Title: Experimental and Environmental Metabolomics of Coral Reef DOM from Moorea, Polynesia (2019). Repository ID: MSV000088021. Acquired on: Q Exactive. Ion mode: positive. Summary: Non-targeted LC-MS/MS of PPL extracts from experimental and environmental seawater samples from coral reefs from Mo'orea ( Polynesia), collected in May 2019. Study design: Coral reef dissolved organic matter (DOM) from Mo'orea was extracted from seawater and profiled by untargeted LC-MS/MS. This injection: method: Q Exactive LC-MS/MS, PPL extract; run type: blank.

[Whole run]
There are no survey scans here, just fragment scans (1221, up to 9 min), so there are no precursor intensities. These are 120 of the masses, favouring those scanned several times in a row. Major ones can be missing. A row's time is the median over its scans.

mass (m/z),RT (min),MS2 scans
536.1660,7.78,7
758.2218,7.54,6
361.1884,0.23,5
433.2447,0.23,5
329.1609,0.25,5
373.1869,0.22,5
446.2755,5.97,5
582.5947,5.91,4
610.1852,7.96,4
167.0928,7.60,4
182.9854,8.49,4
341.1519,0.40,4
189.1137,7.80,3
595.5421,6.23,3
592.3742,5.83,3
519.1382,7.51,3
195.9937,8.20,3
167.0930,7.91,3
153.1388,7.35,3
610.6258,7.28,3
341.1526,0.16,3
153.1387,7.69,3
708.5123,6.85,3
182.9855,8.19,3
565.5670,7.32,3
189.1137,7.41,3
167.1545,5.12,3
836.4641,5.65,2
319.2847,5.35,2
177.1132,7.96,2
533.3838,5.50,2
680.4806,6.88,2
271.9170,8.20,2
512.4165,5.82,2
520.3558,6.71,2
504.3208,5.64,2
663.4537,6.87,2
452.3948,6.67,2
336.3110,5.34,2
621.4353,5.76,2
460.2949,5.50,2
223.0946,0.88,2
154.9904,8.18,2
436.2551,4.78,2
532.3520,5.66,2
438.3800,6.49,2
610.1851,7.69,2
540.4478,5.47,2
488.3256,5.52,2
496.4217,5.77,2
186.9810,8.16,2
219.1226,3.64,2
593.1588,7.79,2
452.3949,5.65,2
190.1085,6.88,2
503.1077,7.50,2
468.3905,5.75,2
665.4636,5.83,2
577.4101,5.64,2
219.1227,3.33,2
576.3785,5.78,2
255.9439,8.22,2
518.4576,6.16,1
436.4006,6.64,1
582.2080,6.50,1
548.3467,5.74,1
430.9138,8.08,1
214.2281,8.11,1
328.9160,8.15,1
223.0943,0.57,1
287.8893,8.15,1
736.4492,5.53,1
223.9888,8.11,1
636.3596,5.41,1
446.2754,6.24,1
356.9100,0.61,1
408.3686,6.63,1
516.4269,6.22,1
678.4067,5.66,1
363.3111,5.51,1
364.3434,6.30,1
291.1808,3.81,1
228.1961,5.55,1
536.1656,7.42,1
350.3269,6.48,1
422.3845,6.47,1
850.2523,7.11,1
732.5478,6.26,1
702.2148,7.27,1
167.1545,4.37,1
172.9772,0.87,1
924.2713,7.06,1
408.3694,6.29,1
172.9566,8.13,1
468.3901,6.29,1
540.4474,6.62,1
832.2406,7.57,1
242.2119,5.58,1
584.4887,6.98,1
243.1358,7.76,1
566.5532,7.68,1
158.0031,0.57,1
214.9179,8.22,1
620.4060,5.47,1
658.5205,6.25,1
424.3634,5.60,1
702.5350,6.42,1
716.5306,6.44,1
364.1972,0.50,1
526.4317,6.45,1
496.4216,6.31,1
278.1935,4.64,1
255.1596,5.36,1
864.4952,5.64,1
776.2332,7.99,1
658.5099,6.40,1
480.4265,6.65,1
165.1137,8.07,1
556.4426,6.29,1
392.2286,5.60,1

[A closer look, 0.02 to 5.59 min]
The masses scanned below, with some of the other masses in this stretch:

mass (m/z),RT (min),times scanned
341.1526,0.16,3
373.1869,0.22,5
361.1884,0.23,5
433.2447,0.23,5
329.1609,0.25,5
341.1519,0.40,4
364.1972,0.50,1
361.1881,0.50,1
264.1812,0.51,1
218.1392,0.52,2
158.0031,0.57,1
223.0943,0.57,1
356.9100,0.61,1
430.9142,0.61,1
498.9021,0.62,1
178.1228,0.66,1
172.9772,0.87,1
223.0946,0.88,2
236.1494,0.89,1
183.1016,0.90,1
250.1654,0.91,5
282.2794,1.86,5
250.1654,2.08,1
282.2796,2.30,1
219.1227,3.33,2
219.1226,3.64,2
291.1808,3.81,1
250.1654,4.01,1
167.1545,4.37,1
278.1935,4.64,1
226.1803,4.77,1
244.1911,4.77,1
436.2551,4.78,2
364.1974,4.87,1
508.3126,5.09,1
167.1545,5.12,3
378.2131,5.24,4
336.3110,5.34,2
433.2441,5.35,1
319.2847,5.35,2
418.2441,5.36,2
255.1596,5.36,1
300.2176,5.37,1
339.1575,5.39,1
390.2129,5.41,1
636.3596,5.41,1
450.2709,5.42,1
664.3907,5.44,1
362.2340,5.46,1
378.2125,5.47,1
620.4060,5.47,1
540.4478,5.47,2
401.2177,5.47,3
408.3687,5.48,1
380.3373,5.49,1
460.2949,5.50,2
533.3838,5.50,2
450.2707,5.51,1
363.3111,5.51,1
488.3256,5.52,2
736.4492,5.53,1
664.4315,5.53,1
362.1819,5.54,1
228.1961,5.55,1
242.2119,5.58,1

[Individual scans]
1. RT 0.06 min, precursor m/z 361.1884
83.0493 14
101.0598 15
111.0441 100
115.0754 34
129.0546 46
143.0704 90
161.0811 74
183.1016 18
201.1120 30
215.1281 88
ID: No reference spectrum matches. Tentative formulas, best first: C18H25N4O4+, score 0.12.

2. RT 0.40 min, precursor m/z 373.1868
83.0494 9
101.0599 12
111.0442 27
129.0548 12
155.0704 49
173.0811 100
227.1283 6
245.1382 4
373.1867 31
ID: Likely formula C18H28O8 ([M+H]+, ion C18H29O8+).
Peak assignments:
m/z 83.0494 C5H7O+
m/z 101.0599 C5H9O2+
m/z 111.0442 C6H7O2+
m/z 155.0704 C8H11O3+
m/z 173.0811 C8H13O4+
m/z 227.1283 C12H19O4+
m/z 245.1382 C12H21O5+
m/z 373.1867 precursor
Candidates for C18H28O8 [M+H]+, with the chance of each:
0.12 O=C1CCCCC(=O)OCCOC(=O)CCCCC(=O)OCCCCO1 (in silico)
0.03 O=C1CCCCC(=O)OCCCCOC(=O)CCC(=O)OCCCCO1 (in silico)
0.85 not listed

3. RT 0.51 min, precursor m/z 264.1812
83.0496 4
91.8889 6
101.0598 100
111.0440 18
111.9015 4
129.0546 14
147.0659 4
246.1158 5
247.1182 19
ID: Ion formula probably C12H26NO5+.
Peak assignments:
m/z 83.0496 C5H7O+
m/z 101.0598 C5H9O2+
m/z 111.0440 C6H7O2+
m/z 147.0659 C6H11O4+

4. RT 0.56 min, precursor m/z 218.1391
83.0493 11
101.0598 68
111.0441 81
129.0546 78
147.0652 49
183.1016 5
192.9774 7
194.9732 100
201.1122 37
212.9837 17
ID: Ion formula C10H20NO4+; adduct and structure open.
Peak assignments:
m/z 83.0493 C5H7O+
m/z 101.0598 C5H9O2+
m/z 111.0441 C6H7O2+
m/z 147.0652 C6H11O4+ (C4H9N lost)
m/z 183.1016 C10H15O3+ (H2O + NH3 lost)
m/z 201.1122 C10H17O4+ (NH3 lost)

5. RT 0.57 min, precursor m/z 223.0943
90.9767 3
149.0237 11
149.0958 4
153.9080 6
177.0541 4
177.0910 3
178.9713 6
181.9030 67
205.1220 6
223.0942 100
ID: Ion formula C10H16NaO4+; adduct and structure open. Another ion of the same compound would help confirm this.

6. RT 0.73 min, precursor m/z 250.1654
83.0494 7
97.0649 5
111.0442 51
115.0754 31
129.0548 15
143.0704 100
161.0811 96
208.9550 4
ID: Likely formula C11H20O5 ([M+NH4]+, ion C11H24NO5+).
Peak assignments:
m/z 83.0494 C5H7O+
m/z 97.0649 C6H9O+
m/z 111.0442 C6H7O2+
m/z 115.0754 C6H11O2+
m/z 161.0811 C7H13O4+ (C4H11NO lost)
Candidates for C11H20O5 [M+NH4]+, with the chance of each:
0.11 7-(4-hydroxybutoxy)-7-oxoheptanoic acid, O=C(O)CCCCCC(=O)OCCCCO
0.08 6-O-(4-hydroxybutyl) 1-O-methyl hexanedioate, COC(=O)CCCCC(=O)OCCCCO
0.81 not listed

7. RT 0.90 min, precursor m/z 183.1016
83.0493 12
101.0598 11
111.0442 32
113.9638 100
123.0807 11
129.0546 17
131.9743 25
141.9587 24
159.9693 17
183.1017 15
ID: Ion formula probably C10H15O3+. Possibly formed in the source. Some main peaks are unassigned, so the spectrum may be mixed.

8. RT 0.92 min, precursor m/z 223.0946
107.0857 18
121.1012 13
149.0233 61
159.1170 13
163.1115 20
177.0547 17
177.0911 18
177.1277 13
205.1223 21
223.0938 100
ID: Ion formula probably C10H16NaO4+.

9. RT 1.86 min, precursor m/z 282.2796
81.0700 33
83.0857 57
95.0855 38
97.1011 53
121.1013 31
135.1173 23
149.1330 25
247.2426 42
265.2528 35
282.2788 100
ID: A weak lead: FA 18:1 amide, C18H35NO, [M+H]+.
Peak assignments:
m/z 81.0700 C6H9+
m/z 83.0857 C6H11+
m/z 95.0855 C7H11+
m/z 97.1011 C7H13+
m/z 121.1013 C9H13+
m/z 135.1173 C10H15+
m/z 149.1330 C11H17+
m/z 247.2426 C18H31+ (H2O + NH3 lost)
m/z 265.2528 C18H33O+ (NH3 lost)
m/z 282.2788 precursor

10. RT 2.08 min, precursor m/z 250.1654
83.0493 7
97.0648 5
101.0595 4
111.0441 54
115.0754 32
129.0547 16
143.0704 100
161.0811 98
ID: Likely formula C11H20O5 ([M+NH4]+, ion C11H24NO5+).
Peak assignments:
m/z 83.0493 C5H7O+
m/z 97.0648 C6H9O+
m/z 101.0595 C5H9O2+
m/z 111.0441 C6H7O2+
m/z 115.0754 C6H11O2+
m/z 161.0811 C7H13O4+ (C4H11NO lost)
Candidates for C11H20O5 [M+NH4]+, with the chance of each:
0.11 7-(4-hydroxybutoxy)-7-oxoheptanoic acid, O=C(O)CCCCCC(=O)OCCCCO
0.08 6-O-(4-hydroxybutyl) 1-O-methyl hexanedioate, COC(=O)CCCCC(=O)OCCCCO
0.81 not listed

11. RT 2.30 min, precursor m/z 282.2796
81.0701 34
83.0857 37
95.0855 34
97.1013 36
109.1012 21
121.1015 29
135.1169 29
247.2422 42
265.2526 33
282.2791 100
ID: A weak lead: FA 18:1 amide, C18H35NO, [M+H]+.
Peak assignments:
m/z 81.0701 C6H9+
m/z 83.0857 C6H11+
m/z 95.0855 C7H11+
m/z 97.1013 C7H13+
m/z 109.1012 C8H13+
m/z 121.1015 C9H13+
m/z 135.1169 C10H15+
m/z 247.2422 C18H31+ (H2O + NH3 lost)
m/z 265.2526 C18H33O+ (NH3 lost)
m/z 282.2791 precursor

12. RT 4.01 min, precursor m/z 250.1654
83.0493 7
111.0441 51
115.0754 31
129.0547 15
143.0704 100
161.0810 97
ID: Likely formula C11H20O5 ([M+NH4]+, ion C11H24NO5+).
Peak assignments:
m/z 83.0493 C5H7O+
m/z 111.0441 C6H7O2+
m/z 115.0754 C6H11O2+
m/z 161.0810 C7H13O4+ (C4H11NO lost)
Candidates for C11H20O5 [M+NH4]+, with the chance of each:
0.11 7-(4-hydroxybutoxy)-7-oxoheptanoic acid, O=C(O)CCCCCC(=O)OCCCCO
0.08 6-O-(4-hydroxybutyl) 1-O-methyl hexanedioate, COC(=O)CCCCC(=O)OCCCCO
0.81 not listed

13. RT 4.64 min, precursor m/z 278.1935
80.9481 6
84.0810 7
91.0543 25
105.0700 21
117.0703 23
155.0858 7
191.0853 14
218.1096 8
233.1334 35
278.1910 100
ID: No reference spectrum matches. Formula: undetermined. Low-mass fragments fit 117.0703 C9H9+, 105.0700 C8H9+, 91.0543 C7H7+, 84.0810 C5H10N+. Possible markers: 91.0543 (benzyl or tropylium), 84.0810 (lysine or pipecolate immonium).

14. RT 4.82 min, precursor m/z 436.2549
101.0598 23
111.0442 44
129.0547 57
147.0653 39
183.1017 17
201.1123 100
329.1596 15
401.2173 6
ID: Tentatively (AA-BD)2 linear, O=C(O)CCCCC(=O)OCCCCOC(=O)CCCCC(=O)OCCCCO (C20H34O9, [M+NH4]+). Likely class: Hydroxy acids and derivatives.
Peak assignments:
m/z 101.0598 C5H9O2+
m/z 111.0442 C6H7O2+
m/z 147.0653 C6H11O4+
m/z 183.1017 C10H15O3+
m/z 201.1123 C10H17O4+
m/z 401.2173 C20H33O8+ (H2O + NH3 lost)
Candidates for C20H34O9 [M+NH4]+, with the chance of each:
0.60 (AA-BD)2 linear, O=C(O)CCCCC(=O)OCCCCOC(=O)CCCCC(=O)OCCCCO
0.40 not listed

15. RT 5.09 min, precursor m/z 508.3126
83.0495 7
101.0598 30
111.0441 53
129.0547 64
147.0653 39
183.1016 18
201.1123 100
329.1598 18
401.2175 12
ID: Likely O=C(CCCCC(=O)OCCCCOC(=O)CCCCC(=O)OCCCCO)OCCCCO (C24H42O10, [M+NH4]+). Likely class: Carboxylic acids and derivatives.
Peak assignments:
m/z 83.0495 C5H7O+
m/z 101.0598 C5H9O2+
m/z 111.0441 C6H7O2+
m/z 147.0653 C6H11O4+
m/z 183.1016 C10H15O3+
m/z 201.1123 C10H17O4+ (piece *C(=O)CCCCC(=O)OCCCCO)
Candidates for C24H42O10 [M+NH4]+, with the chance of each:
0.78 O=C(CCCCC(=O)OCCCCOC(=O)CCCCC(=O)OCCCCO)OCCCCO
0.22 not listed

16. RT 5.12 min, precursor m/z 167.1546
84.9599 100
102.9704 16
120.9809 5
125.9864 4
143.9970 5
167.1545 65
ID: Ion formula probably C10H19N2+. This spectrum alone may not be enough to confirm it. Some main peaks are unassigned, so the spectrum may be mixed.

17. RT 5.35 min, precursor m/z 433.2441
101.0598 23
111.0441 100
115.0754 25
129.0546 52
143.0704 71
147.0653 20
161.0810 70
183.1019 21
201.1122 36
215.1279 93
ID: Likely formula C21H36O9 ([M+H]+, ion C21H37O9+).
Peak assignments:
m/z 101.0598 C5H9O2+
m/z 111.0441 C6H7O2+
m/z 115.0754 C6H11O2+
m/z 143.0704 C7H11O3+
m/z 147.0653 C6H11O4+
m/z 161.0810 C7H13O4+
m/z 183.1019 C10H15O3+
m/z 201.1122 C10H17O4+
m/z 215.1279 C11H19O4+

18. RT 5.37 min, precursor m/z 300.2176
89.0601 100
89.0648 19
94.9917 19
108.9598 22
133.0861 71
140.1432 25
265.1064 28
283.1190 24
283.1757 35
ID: Ion formula C16H30NO4+; adduct and structure open. A better scan would help confirm this.

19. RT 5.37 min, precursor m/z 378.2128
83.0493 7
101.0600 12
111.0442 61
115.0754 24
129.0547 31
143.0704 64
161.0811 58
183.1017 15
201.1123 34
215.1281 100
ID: Likely formula C17H28O8 ([M+NH4]+, ion C17H32NO8+). Likely class: Carboxylic acids and derivatives.
Peak assignments:
m/z 83.0493 C5H7O+
m/z 101.0600 C5H9O2+
m/z 111.0442 C6H7O2+
m/z 115.0754 C6H11O2+
m/z 143.0704 C7H11O3+
m/z 161.0811 C7H13O4+
m/z 183.1017 C10H15O3+
m/z 201.1123 C10H17O4+
m/z 215.1281 C11H19O4+
Candidates for C17H28O8 [M+NH4]+, with the chance of each:
0.07 COC(=O)CCCCC(=O)OCCCCOC(=O)CCCCC(=O)O (in silico)
0.04 O=C(O)CCCCCC(=O)OCCCCOC(=O)CCCCC(=O)O (in silico)
0.89 not listed

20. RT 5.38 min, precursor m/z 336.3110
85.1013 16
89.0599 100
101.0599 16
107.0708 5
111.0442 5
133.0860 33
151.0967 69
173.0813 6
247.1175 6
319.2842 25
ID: Tentatively Triethylene Glycol Monododecyl Ether, CCCCCCCCCCCCOCCOCCOCCO or a related isomer (C18H38O4, [M+NH4]+). Likely class: Organooxygen compounds.
Peak assignments:
m/z 85.1013 C6H13+
m/z 101.0599 C5H9O2+
m/z 107.0708 C4H11O3+
m/z 151.0967 C6H15O4+
m/z 319.2842 C18H39O4+ (NH3 lost)

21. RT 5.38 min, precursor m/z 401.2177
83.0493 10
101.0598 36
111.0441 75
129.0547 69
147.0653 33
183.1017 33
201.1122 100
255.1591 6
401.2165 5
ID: Ion formula C20H33O8+; adduct and structure open. Likely class: Carboxylic acids and derivatives.
Peak assignments:
m/z 83.0493 C5H7O+
m/z 101.0598 C5H9O2+
m/z 111.0441 C6H7O2+
m/z 147.0653 C6H11O4+
m/z 183.1017 C10H15O3+
m/z 201.1122 C10H17O4+
m/z 255.1591 C14H23O4+
m/z 401.2165 precursor

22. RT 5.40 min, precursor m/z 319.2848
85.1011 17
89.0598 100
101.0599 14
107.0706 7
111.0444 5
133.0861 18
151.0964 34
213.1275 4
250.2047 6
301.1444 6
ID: Elutes with scan 20, and together they fit one molecule, C18H38O4, as [M+NH4]+ there and [M+H]+ here. Likely Triethylene Glycol Monododecyl Ether, CCCCCCCCCCCCOCCOCCOCCO or a close isomer (C18H38O4, [M+H]+). Likely class: Organooxygen compounds.
Peak assignments:
m/z 85.1011 C6H13+
m/z 101.0599 C5H9O2+
m/z 107.0706 C4H11O3+
m/z 151.0964 C6H15O4+

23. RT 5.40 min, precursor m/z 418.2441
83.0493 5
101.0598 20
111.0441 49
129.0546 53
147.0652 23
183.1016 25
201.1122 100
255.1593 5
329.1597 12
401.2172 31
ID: Tentative: (AA-BD)2 cylic (C20H32O8, [M+NH4]+), O=C1CCCCC(=O)OCCCCOC(=O)CCCCC(=O)OCCCCO1, or a close isomer.
Peak assignments:
m/z 83.0493 C5H7O+
m/z 101.0598 C5H9O2+
m/z 111.0441 C6H7O2+
m/z 147.0652 C6H11O4+
m/z 183.1016 C10H15O3+
m/z 201.1122 C10H17O4+
m/z 255.1593 C14H23O4+
m/z 401.2172 C20H33O8+ (NH3 lost)

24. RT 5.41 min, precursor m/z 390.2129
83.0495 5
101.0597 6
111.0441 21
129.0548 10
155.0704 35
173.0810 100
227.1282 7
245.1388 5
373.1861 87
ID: Likely formula C18H28O8 ([M+NH4]+, ion C18H32NO8+). Likely class: Carboxylic acids and derivatives.
Peak assignments:
m/z 83.0495 C5H7O+
m/z 101.0597 C5H9O2+
m/z 111.0441 C6H7O2+
m/z 155.0704 C8H11O3+
m/z 173.0810 C8H13O4+
m/z 227.1282 C12H19O4+
m/z 245.1388 C12H21O5+
m/z 373.1861 C18H29O8+ (NH3 lost)
Candidates for C18H28O8 [M+NH4]+, with the chance of each:
0.11 O=C1CCCCC(=O)OCCOC(=O)CCCCC(=O)OCCCCO1 (in silico)
0.89 not listed

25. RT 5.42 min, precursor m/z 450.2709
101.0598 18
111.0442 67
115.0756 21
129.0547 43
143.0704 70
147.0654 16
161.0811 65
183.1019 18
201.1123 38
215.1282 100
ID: Likely formula C21H36O9 ([M+NH4]+, ion C21H40NO9+).
Peak assignments:
m/z 101.0598 C5H9O2+
m/z 111.0442 C6H7O2+
m/z 115.0756 C6H11O2+
m/z 143.0704 C7H11O3+
m/z 147.0654 C6H11O4+
m/z 161.0811 C7H13O4+
m/z 183.1019 C10H15O3+
m/z 201.1123 C10H17O4+
m/z 215.1282 C11H19O4+

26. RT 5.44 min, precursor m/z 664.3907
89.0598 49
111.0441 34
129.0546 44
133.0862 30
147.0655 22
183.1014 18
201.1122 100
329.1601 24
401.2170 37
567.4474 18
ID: Ion formula probably C32H58NO13+.
Peak assignments:
m/z 89.0598 C4H9O2+
m/z 111.0441 C6H7O2+
m/z 133.0862 C6H13O3+
m/z 147.0655 C6H11O4+
m/z 183.1014 C10H15O3+
m/z 201.1122 C10H17O4+
m/z 329.1601 C16H25O7+
m/z 401.2170 C20H33O8+

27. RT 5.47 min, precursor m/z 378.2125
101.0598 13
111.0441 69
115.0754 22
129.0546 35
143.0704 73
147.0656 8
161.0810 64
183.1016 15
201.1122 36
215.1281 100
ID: Likely formula C17H28O8 ([M+NH4]+, ion C17H32NO8+). Likely class: Carboxylic acids and derivatives.
Peak assignments:
m/z 101.0598 C5H9O2+
m/z 111.0441 C6H7O2+
m/z 115.0754 C6H11O2+
m/z 143.0704 C7H11O3+
m/z 147.0656 C6H11O4+
m/z 161.0810 C7H13O4+
m/z 183.1016 C10H15O3+
m/z 201.1122 C10H17O4+
m/z 215.1281 C11H19O4+
Candidates for C17H28O8 [M+NH4]+, with the chance of each:
0.07 COC(=O)CCCCC(=O)OCCCCOC(=O)CCCCC(=O)O (in silico)
0.04 O=C(O)CCCCCC(=O)OCCCCOC(=O)CCCCC(=O)O (in silico)
0.89 not listed

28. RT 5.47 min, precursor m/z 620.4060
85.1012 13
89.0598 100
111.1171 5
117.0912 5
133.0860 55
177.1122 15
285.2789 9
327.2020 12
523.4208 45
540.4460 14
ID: Likely CCCCCCCCCCCCCCOCCOCCOCCOCCOCCOCCOCCOS(=O)(=O)O or a close isomer (C28H58O11S, [M+NH4]+). Likely class: Organic sulfuric acids and derivatives.
Peak assignments:
m/z 85.1012 C6H13+
m/z 89.0598 C4H9O2+
m/z 111.1171 C8H15+
m/z 117.0912 C6H13O2+
m/z 133.0860 C6H13O3+
m/z 177.1122 C8H17O4+
m/z 285.2789 C18H37O2+
m/z 327.2020 C14H31O8+
m/z 523.4208 C28H59O8+ (H3NO3S lost)

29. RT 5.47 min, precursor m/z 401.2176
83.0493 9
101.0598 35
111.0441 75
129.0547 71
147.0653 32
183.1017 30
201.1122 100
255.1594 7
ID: Ion formula C20H33O8+; adduct and structure open. Likely class: Carboxylic acids and derivatives.
Peak assignments:
m/z 83.0493 C5H7O+
m/z 101.0598 C5H9O2+
m/z 111.0441 C6H7O2+
m/z 147.0653 C6H11O4+
m/z 183.1017 C10H15O3+
m/z 201.1122 C10H17O4+
m/z 255.1594 C14H23O4+

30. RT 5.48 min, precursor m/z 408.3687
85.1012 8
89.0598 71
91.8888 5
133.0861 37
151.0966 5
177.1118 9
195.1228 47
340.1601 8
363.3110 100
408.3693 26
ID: Tentatively 2-[2-[2-(2-tetradecoxyethoxy)ethoxy]ethoxy]ethanol, CCCCCCCCCCCCCCOCCOCCOCCOCCO or a related isomer (C22H46O5, [M+NH4]+). Likely class: Organooxygen compounds.
Peak assignments:
m/z 85.1012 C6H13+
m/z 151.0966 C6H15O4+
m/z 195.1228 C8H19O5+
m/z 363.3110 C20H43O5+ (C2H7N lost)
m/z 408.3693 precursor

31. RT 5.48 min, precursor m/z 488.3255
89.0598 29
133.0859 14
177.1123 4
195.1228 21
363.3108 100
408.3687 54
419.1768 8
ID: Tentatively CCCCCCCCCCCCCCOCCOCCOCCOCCOS(=O)(=O)O or a related isomer (C22H46O8S, [M+NH4]+). Likely class: Organic sulfuric acids and derivatives. A better scan would help confirm this.
Peak assignments:
m/z 89.0598 C4H9O2+
m/z 133.0859 C6H13O3+
m/z 177.1123 C8H17O4+
m/z 195.1228 C8H19O5+
m/z 363.3108 C20H43O5+

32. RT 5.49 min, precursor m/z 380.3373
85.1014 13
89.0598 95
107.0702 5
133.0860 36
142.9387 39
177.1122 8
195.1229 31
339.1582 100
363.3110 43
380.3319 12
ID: Ion formula C20H46NO5+; adduct and structure open. Likely class: Organooxygen compounds.
Peak assignments:
m/z 85.1014 C6H13+
m/z 107.0702 C4H11O3+
m/z 195.1229 C8H19O5+
m/z 363.3110 C20H43O5+ (NH3 lost)

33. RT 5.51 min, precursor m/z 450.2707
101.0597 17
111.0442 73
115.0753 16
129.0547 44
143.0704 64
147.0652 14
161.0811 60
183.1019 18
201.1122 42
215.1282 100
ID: Likely formula C21H36O9 ([M+NH4]+, ion C21H40NO9+).
Peak assignments:
m/z 101.0597 C5H9O2+
m/z 111.0442 C6H7O2+
m/z 115.0753 C6H11O2+
m/z 143.0704 C7H11O3+
m/z 147.0652 C6H11O4+
m/z 161.0811 C7H13O4+
m/z 183.1019 C10H15O3+
m/z 201.1122 C10H17O4+
m/z 215.1282 C11H19O4+

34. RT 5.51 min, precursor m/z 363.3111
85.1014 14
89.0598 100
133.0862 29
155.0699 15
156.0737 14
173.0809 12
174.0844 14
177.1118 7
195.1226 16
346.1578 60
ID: Tentatively 3,6,9,12-Tetraoxatetracosan-1-ol, CCCCCCCCCCCCOCCOCCOCCOCCO or a related isomer (C20H42O5, [M+H]+). Likely class: Organooxygen compounds.
Peak assignments:
m/z 85.1014 C6H13+
m/z 195.1226 C8H19O5+

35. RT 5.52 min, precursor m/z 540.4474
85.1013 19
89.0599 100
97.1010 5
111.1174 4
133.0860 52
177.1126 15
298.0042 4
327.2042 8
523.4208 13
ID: Tentatively CCCCCCCCCCCCCCOCCOCCOCCOCCOCCOCCOCCO or a related isomer (C28H58O8, [M+NH4]+). Likely class: Organooxygen compounds.
Peak assignments:
m/z 85.1013 C6H13+
m/z 97.1010 C7H13+
m/z 111.1174 C8H15+
m/z 523.4208 C28H59O8+ (NH3 lost)

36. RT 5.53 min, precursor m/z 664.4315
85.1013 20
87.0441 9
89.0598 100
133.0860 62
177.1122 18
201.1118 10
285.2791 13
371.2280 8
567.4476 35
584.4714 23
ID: Tentatively CCCCCCCCCCCCCCOCCOCCOCCOCCOCCOCCOCCOCCOS(=O)(=O)O or a related isomer (C30H62O12S, [M+NH4]+). Likely class: Organic sulfuric acids and derivatives.
Peak assignments:
m/z 85.1013 C6H13+
m/z 87.0441 C4H7O2+
m/z 89.0598 C4H9O2+
m/z 133.0860 C6H13O3+
m/z 177.1122 C8H17O4+
m/z 201.1118 C10H17O4+
m/z 285.2791 C18H37O2+
m/z 371.2280 C16H35O9+
m/z 567.4476 C30H63O9+ (H3NO3S lost)

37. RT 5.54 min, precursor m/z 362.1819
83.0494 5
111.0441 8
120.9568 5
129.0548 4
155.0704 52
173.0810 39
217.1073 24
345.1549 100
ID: Likely formula C16H24O8 ([M+NH4]+, ion C16H28NO8+). Likely class: Carboxylic acids and derivatives.
Peak assignments:
m/z 83.0494 C5H7O+
m/z 111.0441 C6H7O2+
m/z 155.0704 C8H11O3+
m/z 173.0810 C8H13O4+
m/z 217.1073 C10H17O5+
m/z 345.1549 C16H25O8+ (NH3 lost)
Candidates for C16H24O8 [M+NH4]+, with the chance of each:
0.53 1,4,11,14-tetraoxacycloicosane-5,10,15,20-tetrone, O=C1CCCCC(=O)OCCOC(=O)CCCCC(=O)OCCO1
0.03 1,6,11,16-tetraoxacycloicosane-2,5,12,15-tetrone, O=C1CCC(=O)OCCCCOC(=O)CCC(=O)OCCCCO1
0.44 not listed

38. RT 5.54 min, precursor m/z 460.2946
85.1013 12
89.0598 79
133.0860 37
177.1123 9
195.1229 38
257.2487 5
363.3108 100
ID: Likely CCCCCCCCCCCCOCCOCCOCCOCCOS(=O)(=O)O or a close isomer (C20H42O8S, [M+NH4]+). Likely class: Organic sulfuric acids and derivatives.
Peak assignments:
m/z 85.1013 C6H13+
m/z 89.0598 C4H9O2+
m/z 133.0860 C6H13O3+
m/z 177.1123 C8H17O4+
m/z 195.1229 C8H19O5+
m/z 257.2487 C16H33O2+
m/z 363.3108 C20H43O5+ (H3NO3S lost)

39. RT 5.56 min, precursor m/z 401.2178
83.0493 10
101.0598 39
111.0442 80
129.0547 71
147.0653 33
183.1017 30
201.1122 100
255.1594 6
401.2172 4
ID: Ion formula C20H33O8+; adduct and structure open. Likely class: Carboxylic acids and derivatives.
Peak assignments:
m/z 83.0493 C5H7O+
m/z 101.0598 C5H9O2+
m/z 111.0442 C6H7O2+
m/z 147.0653 C6H11O4+
m/z 183.1017 C10H15O3+
m/z 201.1122 C10H17O4+
m/z 255.1594 C14H23O4+
m/z 401.2172 precursor

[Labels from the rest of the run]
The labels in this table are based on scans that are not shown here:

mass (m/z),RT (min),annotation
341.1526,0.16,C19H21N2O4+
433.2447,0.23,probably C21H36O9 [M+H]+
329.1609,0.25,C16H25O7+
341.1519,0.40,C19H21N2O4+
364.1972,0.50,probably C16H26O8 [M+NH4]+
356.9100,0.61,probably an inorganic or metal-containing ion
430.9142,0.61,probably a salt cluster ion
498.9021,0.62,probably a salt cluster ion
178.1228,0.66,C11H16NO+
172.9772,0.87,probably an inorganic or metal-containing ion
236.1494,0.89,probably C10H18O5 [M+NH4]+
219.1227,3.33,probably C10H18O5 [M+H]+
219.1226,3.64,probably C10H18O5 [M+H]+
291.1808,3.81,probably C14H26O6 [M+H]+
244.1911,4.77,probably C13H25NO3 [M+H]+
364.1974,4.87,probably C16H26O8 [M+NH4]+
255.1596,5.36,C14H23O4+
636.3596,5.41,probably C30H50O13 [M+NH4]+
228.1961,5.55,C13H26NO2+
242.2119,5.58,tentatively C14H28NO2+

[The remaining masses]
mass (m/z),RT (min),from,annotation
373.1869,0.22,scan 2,probably C18H28O8 [M+H]+
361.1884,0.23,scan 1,not assigned
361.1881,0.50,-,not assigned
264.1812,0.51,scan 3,tentatively C12H26NO5+
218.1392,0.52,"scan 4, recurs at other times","C10H20NO4+ (perhaps background, or a peak's tail)"
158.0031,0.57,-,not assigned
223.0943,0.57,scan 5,probably C10H16NaO4+
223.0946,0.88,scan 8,tentatively C10H16NaO4+
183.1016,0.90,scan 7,tentatively C10H15O3+ (the spectrum may be mixed)
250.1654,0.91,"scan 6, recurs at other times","probably C11H20O5 [M+NH4]+ (perhaps background, or a peak's tail)"
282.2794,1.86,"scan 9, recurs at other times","tentatively FA 18:1 amide, C18H35NO [M+H]+, usually a lab contaminant (perhaps background, or a peak's tail)"
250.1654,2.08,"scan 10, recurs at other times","probably C11H20O5 [M+NH4]+ (perhaps background, or a peak's tail)"
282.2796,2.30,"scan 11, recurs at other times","tentatively FA 18:1 amide, C18H35NO [M+H]+, usually a lab contaminant (perhaps background, or a peak's tail)"
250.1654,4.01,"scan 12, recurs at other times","probably C11H20O5 [M+NH4]+ (perhaps background, or a peak's tail)"
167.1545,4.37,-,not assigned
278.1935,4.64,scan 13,not assigned
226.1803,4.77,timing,probably [M+H-H2O]+ of the molecule that gives 244.1911 (C13H25NO3)
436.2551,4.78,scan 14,"tentatively (AA-BD)2 linear, C20H34O9 [M+NH4]+, usually a lab contaminant"
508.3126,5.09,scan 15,"likely O=C(CCCCC(=O)OCCCCOC(=O)CCCCC(=O)OCCCCO)OCCCCO, C24H42O10 [M+NH4]+, usually a lab contaminant"
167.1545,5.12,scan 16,tentatively C10H19N2+ (the spectrum may be mixed)
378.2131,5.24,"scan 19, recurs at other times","probably C17H28O8 [M+NH4]+ (perhaps background, or a peak's tail)"
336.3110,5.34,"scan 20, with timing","probably [M+NH4]+ of the molecule that gives 319.2847 (likely Triethylene Glycol Monododecyl Ether or an isomer), usually a lab contaminant"
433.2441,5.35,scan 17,probably C21H36O9 [M+H]+
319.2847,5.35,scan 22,"likely Triethylene Glycol Monododecyl Ether or an isomer, C18H38O4 [M+H]+, usually a lab contaminant"
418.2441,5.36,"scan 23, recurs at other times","tentatively (AA-BD)2 cylic or an isomer, C20H32O8 [M+NH4]+, usually a lab contaminant (perhaps background, or a peak's tail)"
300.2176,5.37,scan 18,probably C16H30NO4+
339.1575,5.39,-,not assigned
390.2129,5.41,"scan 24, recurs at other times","probably C18H28O8 [M+NH4]+ (perhaps background, or a peak's tail)"
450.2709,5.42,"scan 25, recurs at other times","probably C21H36O9 [M+NH4]+ (perhaps background, or a peak's tail)"
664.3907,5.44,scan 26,tentatively C32H58NO13+
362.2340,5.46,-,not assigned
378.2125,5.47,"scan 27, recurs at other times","probably C17H28O8 [M+NH4]+ (perhaps background, or a peak's tail)"
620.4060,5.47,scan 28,"likely CCCCCCCCCCCCCCOCCOCCOCCOCCOCCOCCOCCOS(=O)(=O)O or an isomer, C28H58O11S [M+NH4]+, usually a lab contaminant"
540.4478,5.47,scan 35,"tentatively CCCCCCCCCCCCCCOCCOCCOCCOCCOCCOCCOCCO or an isomer, C28H58O8 [M+NH4]+, usually a lab contaminant"
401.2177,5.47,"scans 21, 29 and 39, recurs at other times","C20H33O8+ (perhaps background, or a peak's tail)"
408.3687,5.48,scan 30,"tentatively 2-[2-[2-(2-tetradecoxyethoxy)ethoxy]ethoxy]ethanol or an isomer, C22H46O5 [M+NH4]+, usually a lab contaminant"
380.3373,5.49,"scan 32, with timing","probably [M+NH4]+ of the molecule that gives 363.3111 (tentatively 3,6,9,12-Tetraoxatetracosan-1-ol or an isomer), usually a lab contaminant"
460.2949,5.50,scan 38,"likely CCCCCCCCCCCCOCCOCCOCCOCCOS(=O)(=O)O or an isomer, C20H42O8S [M+NH4]+, usually a lab contaminant"
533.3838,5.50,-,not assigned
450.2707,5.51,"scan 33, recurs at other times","probably C21H36O9 [M+NH4]+ (perhaps background, or a peak's tail)"
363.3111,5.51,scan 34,"tentatively 3,6,9,12-Tetraoxatetracosan-1-ol or an isomer, C20H42O5 [M+H]+, usually a lab contaminant"
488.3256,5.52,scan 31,"tentatively CCCCCCCCCCCCCCOCCOCCOCCOCCOS(=O)(=O)O or an isomer, C22H46O8S [M+NH4]+, usually a lab contaminant"
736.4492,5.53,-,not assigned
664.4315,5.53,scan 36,"tentatively CCCCCCCCCCCCCCOCCOCCOCCOCCOCCOCCOCCOCCOS(=O)(=O)O or an isomer, C30H62O12S [M+NH4]+, usually a lab contaminant"
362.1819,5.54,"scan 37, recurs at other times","probably C16H24O8 [M+NH4]+ (perhaps background, or a peak's tail)"

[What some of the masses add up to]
- At 4.77 min, 2 masses probably come from one molecule, C13H25NO3: 244.1911 [M+H]+ and 226.1803 [M+H-H2O]+.
- At 5.35 min, 2 masses probably come from one molecule, likely Triethylene Glycol Monododecyl Ether or an isomer (C18H38O4), usually a lab contaminant: 319.2847 [M+H]+ and 336.3110 [M+NH4]+.
- At 5.51 min, 2 masses probably come from one molecule, tentatively 3,6,9,12-Tetraoxatetracosan-1-ol or an isomer (C20H42O5), usually a lab contaminant: 363.3111 [M+H]+ and 380.3373 [M+NH4]+.